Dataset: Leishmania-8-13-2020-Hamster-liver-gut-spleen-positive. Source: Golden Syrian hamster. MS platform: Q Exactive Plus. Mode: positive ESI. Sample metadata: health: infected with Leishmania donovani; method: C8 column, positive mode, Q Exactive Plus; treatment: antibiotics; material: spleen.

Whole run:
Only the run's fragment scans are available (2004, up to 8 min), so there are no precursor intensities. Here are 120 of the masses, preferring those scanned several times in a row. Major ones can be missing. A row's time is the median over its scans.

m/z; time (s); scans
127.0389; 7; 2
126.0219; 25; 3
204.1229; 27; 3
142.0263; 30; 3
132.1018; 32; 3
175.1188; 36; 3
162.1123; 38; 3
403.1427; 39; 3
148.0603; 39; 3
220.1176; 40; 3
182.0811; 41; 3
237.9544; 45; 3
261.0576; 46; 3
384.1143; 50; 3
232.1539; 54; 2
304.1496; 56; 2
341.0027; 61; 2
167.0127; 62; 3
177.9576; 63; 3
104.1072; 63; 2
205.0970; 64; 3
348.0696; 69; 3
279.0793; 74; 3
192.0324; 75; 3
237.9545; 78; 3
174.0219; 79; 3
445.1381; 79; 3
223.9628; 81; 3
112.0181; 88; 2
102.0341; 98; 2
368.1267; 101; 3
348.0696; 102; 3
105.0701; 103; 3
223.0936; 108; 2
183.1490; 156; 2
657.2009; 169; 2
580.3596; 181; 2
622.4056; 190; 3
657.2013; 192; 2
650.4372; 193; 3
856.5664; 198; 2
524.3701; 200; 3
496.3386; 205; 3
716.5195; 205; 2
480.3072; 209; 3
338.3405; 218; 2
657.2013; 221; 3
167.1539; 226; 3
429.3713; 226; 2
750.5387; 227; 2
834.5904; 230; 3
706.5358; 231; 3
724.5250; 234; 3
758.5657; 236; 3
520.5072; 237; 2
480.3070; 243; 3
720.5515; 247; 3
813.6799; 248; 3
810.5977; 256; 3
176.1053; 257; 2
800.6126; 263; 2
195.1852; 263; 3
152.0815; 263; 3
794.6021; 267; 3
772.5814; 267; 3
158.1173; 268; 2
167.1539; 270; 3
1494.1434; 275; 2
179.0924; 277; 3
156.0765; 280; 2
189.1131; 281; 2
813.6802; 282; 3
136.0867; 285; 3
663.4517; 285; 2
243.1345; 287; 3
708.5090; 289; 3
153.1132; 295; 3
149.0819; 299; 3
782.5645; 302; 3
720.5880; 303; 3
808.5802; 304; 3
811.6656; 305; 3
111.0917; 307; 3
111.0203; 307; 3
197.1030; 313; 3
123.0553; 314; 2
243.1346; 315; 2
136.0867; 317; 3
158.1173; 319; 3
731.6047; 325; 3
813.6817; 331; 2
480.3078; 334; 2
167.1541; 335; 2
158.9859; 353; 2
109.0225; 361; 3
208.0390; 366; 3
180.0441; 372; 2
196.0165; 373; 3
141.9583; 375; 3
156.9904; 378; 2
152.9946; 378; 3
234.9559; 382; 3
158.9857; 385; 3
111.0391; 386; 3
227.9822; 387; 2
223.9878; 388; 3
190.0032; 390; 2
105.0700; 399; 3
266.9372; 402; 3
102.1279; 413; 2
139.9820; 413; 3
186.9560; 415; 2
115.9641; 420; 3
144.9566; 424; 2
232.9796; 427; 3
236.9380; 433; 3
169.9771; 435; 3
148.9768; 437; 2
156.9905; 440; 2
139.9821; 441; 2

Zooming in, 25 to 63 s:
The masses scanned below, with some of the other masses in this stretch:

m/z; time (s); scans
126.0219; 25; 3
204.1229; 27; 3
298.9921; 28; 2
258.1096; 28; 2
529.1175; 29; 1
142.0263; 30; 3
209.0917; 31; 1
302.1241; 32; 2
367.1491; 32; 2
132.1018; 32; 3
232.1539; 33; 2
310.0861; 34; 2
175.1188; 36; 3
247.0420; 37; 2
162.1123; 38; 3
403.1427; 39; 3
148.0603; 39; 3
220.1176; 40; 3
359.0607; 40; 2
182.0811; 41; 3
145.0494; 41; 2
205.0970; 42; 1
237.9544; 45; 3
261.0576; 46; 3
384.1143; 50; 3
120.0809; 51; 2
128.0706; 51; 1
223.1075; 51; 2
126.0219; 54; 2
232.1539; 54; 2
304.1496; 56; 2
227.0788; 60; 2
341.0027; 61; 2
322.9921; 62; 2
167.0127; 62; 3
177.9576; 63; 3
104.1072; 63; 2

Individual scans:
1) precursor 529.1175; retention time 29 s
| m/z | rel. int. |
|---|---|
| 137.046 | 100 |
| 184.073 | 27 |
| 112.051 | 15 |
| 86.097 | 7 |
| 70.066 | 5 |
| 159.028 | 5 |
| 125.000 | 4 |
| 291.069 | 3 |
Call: Tentative formulas, best first: C17H22N8O10P+ 0.22. By mass alone: 112.051 C4H6N3O+, 86.097 C5H12N+, 70.066 C4H8N+.

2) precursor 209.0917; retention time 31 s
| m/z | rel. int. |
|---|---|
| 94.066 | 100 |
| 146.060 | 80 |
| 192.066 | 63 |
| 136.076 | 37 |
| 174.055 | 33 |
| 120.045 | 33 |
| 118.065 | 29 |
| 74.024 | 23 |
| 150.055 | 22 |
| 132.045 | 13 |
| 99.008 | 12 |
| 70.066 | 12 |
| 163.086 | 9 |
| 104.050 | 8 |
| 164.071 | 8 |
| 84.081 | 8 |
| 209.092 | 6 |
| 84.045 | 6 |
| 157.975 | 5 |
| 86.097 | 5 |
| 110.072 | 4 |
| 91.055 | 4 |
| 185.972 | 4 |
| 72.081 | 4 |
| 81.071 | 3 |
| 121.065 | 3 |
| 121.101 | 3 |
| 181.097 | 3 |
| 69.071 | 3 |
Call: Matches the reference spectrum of Kynurenine. Formula C10H12N2O3, ion [M+H]+, structure Nc1ccccc1C(=O)CC(N)C(=O)O.
Peaks: 209.092 = precursor | 192.066 = C10H10NO3+ | 174.055 = C10H8NO2+ | 164.071 = C9H10NO2+ | 163.086 = C9H11N2O+ | 150.055 = C8H8NO2+ | 146.060 = C9H8NO+ | 136.076 = C8H10NO+ from *CC(=O)c1ccccc1N | 132.045 = C8H6NO+ | 120.045 = C7H6NO+ from *C(=O)c1ccccc1N | 118.065 = C8H8N+ | 104.050 = C7H6N+ | 99.008 = C4H3O3+ | 94.066 = C6H8N+ from *c1ccccc1N | 74.024 = C2H4NO2+

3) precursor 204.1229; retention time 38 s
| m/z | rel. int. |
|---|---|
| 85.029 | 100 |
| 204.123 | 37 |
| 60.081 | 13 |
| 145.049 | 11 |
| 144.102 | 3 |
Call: Composition C9H18NO4+; not identified further. Estimated probability 1.00.
Peaks: 204.123 = precursor | 145.049 = C6H9O4+ | 85.029 = C4H5O2+ | 60.081 = C3H10N+

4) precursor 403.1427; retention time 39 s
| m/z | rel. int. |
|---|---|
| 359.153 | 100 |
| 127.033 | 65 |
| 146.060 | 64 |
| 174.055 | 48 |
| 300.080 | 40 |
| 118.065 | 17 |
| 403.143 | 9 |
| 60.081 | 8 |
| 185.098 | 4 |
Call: Tentative formulas, best first: C19H23N4O4S+ 0.69. The first would be C19H22N4O4S as [M+H]+. Under C19H23N4O4S+: fragments: 359.153 C18H23N4O2S+, 300.080 C15H14N3O2S+, 174.055 C10H8NO2+, 146.060 C9H8NO+, 127.033 C5H7N2S+, 118.065 C8H8N+, 60.081 C3H10N+.

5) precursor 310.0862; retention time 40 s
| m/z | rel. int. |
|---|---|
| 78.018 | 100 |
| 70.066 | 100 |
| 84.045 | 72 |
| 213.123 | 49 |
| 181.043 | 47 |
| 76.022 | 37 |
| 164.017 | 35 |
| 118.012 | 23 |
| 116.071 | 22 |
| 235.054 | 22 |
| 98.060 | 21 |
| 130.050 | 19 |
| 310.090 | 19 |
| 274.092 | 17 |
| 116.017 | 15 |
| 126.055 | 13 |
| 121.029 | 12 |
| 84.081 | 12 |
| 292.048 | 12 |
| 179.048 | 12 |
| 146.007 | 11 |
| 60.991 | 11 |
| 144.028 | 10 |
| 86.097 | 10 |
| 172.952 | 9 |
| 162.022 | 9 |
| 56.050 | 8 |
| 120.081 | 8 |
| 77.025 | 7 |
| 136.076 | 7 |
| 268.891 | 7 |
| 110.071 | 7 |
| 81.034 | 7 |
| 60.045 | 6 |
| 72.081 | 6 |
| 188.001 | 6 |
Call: By mass alone: 136.076 C8H10NO+, 130.050 C5H8NO3+, 120.081 C8H10N+, 116.071 C5H10NO2+, 110.071 C5H8N3+, 98.060 C5H8NO+, 86.097 C5H12N+, 84.081 C5H10N+, 84.045 C4H6NO+, 81.034 C5H5O+, 72.081 C4H10N+, 70.066 C4H8N+, 60.045 C2H6NO+, 56.050 C3H6N+. Possible markers: 84.045 (glutamate or glutamine fragment), 70.066 (proline immonium).

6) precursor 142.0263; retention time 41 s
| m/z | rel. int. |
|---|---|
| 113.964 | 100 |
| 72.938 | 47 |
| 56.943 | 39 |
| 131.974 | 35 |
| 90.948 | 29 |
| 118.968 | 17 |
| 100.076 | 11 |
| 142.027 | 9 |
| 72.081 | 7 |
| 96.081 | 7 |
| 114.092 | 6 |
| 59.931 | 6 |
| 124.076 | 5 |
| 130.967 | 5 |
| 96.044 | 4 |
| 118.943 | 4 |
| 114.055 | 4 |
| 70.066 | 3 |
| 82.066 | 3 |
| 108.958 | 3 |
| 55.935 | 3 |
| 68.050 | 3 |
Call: Likely inorganic or metal-containing ion. Estimated probability 0.80.

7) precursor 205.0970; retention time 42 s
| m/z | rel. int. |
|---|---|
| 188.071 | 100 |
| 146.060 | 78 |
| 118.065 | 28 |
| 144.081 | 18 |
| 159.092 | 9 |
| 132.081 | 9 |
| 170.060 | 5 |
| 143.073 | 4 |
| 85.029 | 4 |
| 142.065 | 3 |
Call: Neutral formula C11H12N2O2 ([M+H]+); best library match Tryptophan, SMILES c12ccccc1c(CC(N)C(=O)O)c[nH]2. The isomer O=C(O)CNCc1c[nH]c2ccccc12 fits about as well.
Peaks: 188.071 = C11H10NO2+ | 170.060 = C11H8NO+ | 159.092 = C10H11N2+ | 146.060 = C9H8NO+ | 144.081 = C10H10N+ | 142.065 = C10H8N+ | 132.081 = C9H10N+ | 118.065 = C8H8N+

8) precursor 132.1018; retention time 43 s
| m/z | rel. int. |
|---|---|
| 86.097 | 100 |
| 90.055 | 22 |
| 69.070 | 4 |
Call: Likely formula C6H13NO2 ([M+H]+, ion C6H14NO2+). Estimated probability 0.97.
Candidates for C6H13NO2 [M+H]+, with the chance of each: Leucine, CC(C)CC(N)C(=O)O: 0.28 | Isoleucine, CCC(C)C(N)C(=O)O: 0.06 | other: 0.66
Peaks: 90.055 = C3H8NO2+ | 86.097 = C5H12N+

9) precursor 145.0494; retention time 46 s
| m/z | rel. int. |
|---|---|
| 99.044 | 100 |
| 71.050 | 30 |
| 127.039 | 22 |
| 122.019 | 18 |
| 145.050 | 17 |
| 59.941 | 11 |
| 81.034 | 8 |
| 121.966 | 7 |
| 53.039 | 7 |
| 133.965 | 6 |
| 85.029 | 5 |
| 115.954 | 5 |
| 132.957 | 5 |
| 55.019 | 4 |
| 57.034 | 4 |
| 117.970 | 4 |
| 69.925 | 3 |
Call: Composition C6H9O4+; not identified further. Estimated probability 1.00.
Peaks: 145.050 = precursor | 127.039 = C6H7O3+ | 99.044 = C5H7O2+ | 85.029 = C4H5O2+ | 81.034 = C5H5O+ | 71.050 = C4H7O+ | 57.034 = C3H5O+ | 55.019 = C3H3O+ | 53.039 = C4H5+

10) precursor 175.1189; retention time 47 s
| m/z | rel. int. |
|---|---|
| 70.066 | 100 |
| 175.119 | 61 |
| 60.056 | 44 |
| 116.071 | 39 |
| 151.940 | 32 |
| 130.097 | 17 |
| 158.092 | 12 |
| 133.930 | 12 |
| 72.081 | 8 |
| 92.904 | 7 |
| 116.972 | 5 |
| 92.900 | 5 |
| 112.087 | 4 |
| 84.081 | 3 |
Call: Level 3: C6H14N4O2 | [M+H]+ | Arginine or isomer | N=C(N)NCCCC(N)C(=O)O.
Peaks: 175.119 = precursor | 158.092 = C6H12N3O2+ | 130.097 = C5H12N3O+ | 116.071 = C5H10NO2+ | 112.087 = C5H10N3+ | 72.081 = C4H10N+ | 70.066 = C4H8N+

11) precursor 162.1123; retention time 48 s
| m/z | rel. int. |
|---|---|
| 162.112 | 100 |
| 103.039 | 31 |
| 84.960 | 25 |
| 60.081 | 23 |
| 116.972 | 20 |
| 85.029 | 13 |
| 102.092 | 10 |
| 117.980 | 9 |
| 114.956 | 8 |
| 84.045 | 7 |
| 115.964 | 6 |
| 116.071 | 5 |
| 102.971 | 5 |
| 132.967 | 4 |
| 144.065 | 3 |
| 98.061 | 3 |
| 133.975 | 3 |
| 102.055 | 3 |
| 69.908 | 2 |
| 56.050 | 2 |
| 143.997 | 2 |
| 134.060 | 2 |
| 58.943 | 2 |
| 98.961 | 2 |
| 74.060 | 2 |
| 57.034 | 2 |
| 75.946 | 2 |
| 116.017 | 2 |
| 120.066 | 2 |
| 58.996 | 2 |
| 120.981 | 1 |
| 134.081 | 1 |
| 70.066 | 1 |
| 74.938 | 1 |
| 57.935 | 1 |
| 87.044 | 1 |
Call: Composition C7H16NO3+; not identified further. Estimated probability 0.96.
Peaks: 162.112 = precursor | 134.081 = C5H12NO3+ | 120.066 = C4H10NO3+ | 116.071 = C5H10NO2+ | 103.039 = C4H7O3+ | 102.092 = C5H12NO+ | 102.055 = C4H8NO2+ | 98.061 = C5H8NO+ | 85.029 = C4H5O2+ | 84.045 = C4H6NO+ | 74.060 = C3H8NO+ | 70.066 = C4H8N+ | 60.081 = C3H10N+ | 57.034 = C3H5O+ | 56.050 = C3H6N+

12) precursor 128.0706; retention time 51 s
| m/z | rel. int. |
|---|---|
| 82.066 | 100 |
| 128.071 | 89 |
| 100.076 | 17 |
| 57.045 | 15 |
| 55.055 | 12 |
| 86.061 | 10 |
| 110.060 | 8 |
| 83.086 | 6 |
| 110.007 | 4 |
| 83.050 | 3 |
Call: Composition C6H10NO2+; not identified further. Estimated probability 1.00.
Peaks: 128.071 = precursor | 110.060 = C6H8NO+ | 100.076 = C5H10NO+ | 86.061 = C4H8NO+ | 82.066 = C5H8N+ | 55.055 = C4H7+

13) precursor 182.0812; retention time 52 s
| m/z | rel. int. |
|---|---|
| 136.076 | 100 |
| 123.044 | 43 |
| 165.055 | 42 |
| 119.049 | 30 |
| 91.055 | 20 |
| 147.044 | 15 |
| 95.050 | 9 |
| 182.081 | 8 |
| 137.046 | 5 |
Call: Composition C9H12NO3+; not identified further. Estimated probability 1.00.
Peaks: 182.081 = precursor | 165.055 = C9H9O3+ | 147.044 = C9H7O2+ | 136.076 = C8H10NO+ | 123.044 = C7H7O2+ | 119.049 = C8H7O+ | 95.050 = C6H7O+ | 91.055 = C7H7+

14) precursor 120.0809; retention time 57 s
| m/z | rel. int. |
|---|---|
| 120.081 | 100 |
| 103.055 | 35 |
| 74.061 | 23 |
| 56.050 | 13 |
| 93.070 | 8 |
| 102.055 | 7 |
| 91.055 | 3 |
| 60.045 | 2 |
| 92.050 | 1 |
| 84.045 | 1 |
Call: Composition C8H10N+; not identified further. Possibly formed in the source. Estimated probability 1.00.
Peaks: 120.081 = precursor | 103.055 = C8H7+ | 93.070 = C7H9+ | 92.050 = C6H6N+ | 91.055 = C7H7+ | 56.050 = C3H6N+

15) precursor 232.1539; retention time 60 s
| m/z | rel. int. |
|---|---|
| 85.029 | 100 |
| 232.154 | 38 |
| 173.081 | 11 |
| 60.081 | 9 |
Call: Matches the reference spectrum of CAR 4:0: C11H22NO4, ion [M]+. Branching and the place of the chain on the backbone are not determined.
Peaks: 232.154 = precursor | 173.081 = C8H13O4+ | 85.029 = C4H5O2+ | 60.081 = C3H10N+

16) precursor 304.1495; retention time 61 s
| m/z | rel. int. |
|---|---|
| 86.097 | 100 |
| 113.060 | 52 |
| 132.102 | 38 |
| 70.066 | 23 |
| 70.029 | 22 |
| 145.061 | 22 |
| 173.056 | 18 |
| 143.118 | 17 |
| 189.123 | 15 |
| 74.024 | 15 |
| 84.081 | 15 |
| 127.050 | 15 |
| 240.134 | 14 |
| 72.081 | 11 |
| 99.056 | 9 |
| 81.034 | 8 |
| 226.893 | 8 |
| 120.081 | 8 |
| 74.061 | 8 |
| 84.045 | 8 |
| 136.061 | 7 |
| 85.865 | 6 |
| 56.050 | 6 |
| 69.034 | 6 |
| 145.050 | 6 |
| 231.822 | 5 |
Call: Likely formula C12H21N3O6 ([M+H]+, ion C12H22N3O6+). Estimated probability 0.96.
Candidates for C12H21N3O6 [M+H]+, with the chance of each: Asp-Gly-Leu, CC(C)CC(NC(=O)CNC(=O)C(N)CC(=O)O)C(=O)O: 0.16 | Asp-Gly-Ile, CCC(C)C(NC(=O)CNC(=O)C(N)CC(=O)O)C(=O)O: 0.13 | other: 0.71
Peaks: 240.134 = C11H18N3O3+ | 189.123 = C8H17N2O3+ | 173.056 = C6H9N2O4+ | 145.061 = C5H9N2O3+ | 145.050 = C6H9O4+ | 143.118 = C7H15N2O+ | 136.061 = C4H10NO4+ | 132.102 = C6H14NO2+ | 127.050 = C5H7N2O2+ | 120.081 = C8H10N+ | 113.060 = C6H9O2+ | 99.056 = C4H7N2O+ | 86.097 = C5H12N+ | 84.081 = C5H10N+ | 84.045 = C4H6NO+ | 81.034 = C5H5O+ | 74.061 = C3H8NO+ | 74.024 = C2H4NO2+ | 72.081 = C4H10N+ | 70.066 = C4H8N+ | 70.029 = C3H4NO+ | 69.034 = C4H5O+ | 56.050 = C3H6N+

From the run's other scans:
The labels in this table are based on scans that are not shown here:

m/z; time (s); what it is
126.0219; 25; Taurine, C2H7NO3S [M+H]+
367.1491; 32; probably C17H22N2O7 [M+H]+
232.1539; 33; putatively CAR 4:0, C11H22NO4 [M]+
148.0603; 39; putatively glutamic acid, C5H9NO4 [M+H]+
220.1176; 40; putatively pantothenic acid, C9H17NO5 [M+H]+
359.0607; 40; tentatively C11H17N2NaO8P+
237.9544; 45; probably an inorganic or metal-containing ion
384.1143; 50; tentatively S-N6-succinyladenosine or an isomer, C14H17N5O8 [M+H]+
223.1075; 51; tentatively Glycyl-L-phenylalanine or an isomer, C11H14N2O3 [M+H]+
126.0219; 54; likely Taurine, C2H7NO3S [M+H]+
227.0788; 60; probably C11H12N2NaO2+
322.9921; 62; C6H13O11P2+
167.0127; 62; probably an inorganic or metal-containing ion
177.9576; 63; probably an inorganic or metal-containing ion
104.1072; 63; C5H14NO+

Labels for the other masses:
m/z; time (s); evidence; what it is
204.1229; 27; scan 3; C9H18NO4+
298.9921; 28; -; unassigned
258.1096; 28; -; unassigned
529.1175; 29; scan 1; unassigned
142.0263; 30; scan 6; probably an inorganic or metal-containing ion
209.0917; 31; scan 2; putatively Kynurenine, C10H12N2O3 [M+H]+
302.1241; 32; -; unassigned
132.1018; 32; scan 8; probably C6H13NO2 [M+H]+
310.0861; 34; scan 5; unassigned
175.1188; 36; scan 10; tentatively Arginine or an isomer, C6H14N4O2 [M+H]+
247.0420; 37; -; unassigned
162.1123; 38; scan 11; C7H16NO3+
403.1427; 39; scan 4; unassigned
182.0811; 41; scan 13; C9H12NO3+
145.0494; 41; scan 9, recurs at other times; C6H9O4+ (perhaps background, or a peak's tail)
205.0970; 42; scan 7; putatively Tryptophan or an isomer, C11H12N2O2 [M+H]+
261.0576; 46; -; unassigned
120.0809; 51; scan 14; C8H10N+
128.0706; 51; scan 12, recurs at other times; C6H10NO2+ (perhaps background, or a peak's tail)
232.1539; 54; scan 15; putatively CAR 4:0, C11H22NO4 [M]+
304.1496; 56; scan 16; probably C12H21N3O6 [M+H]+
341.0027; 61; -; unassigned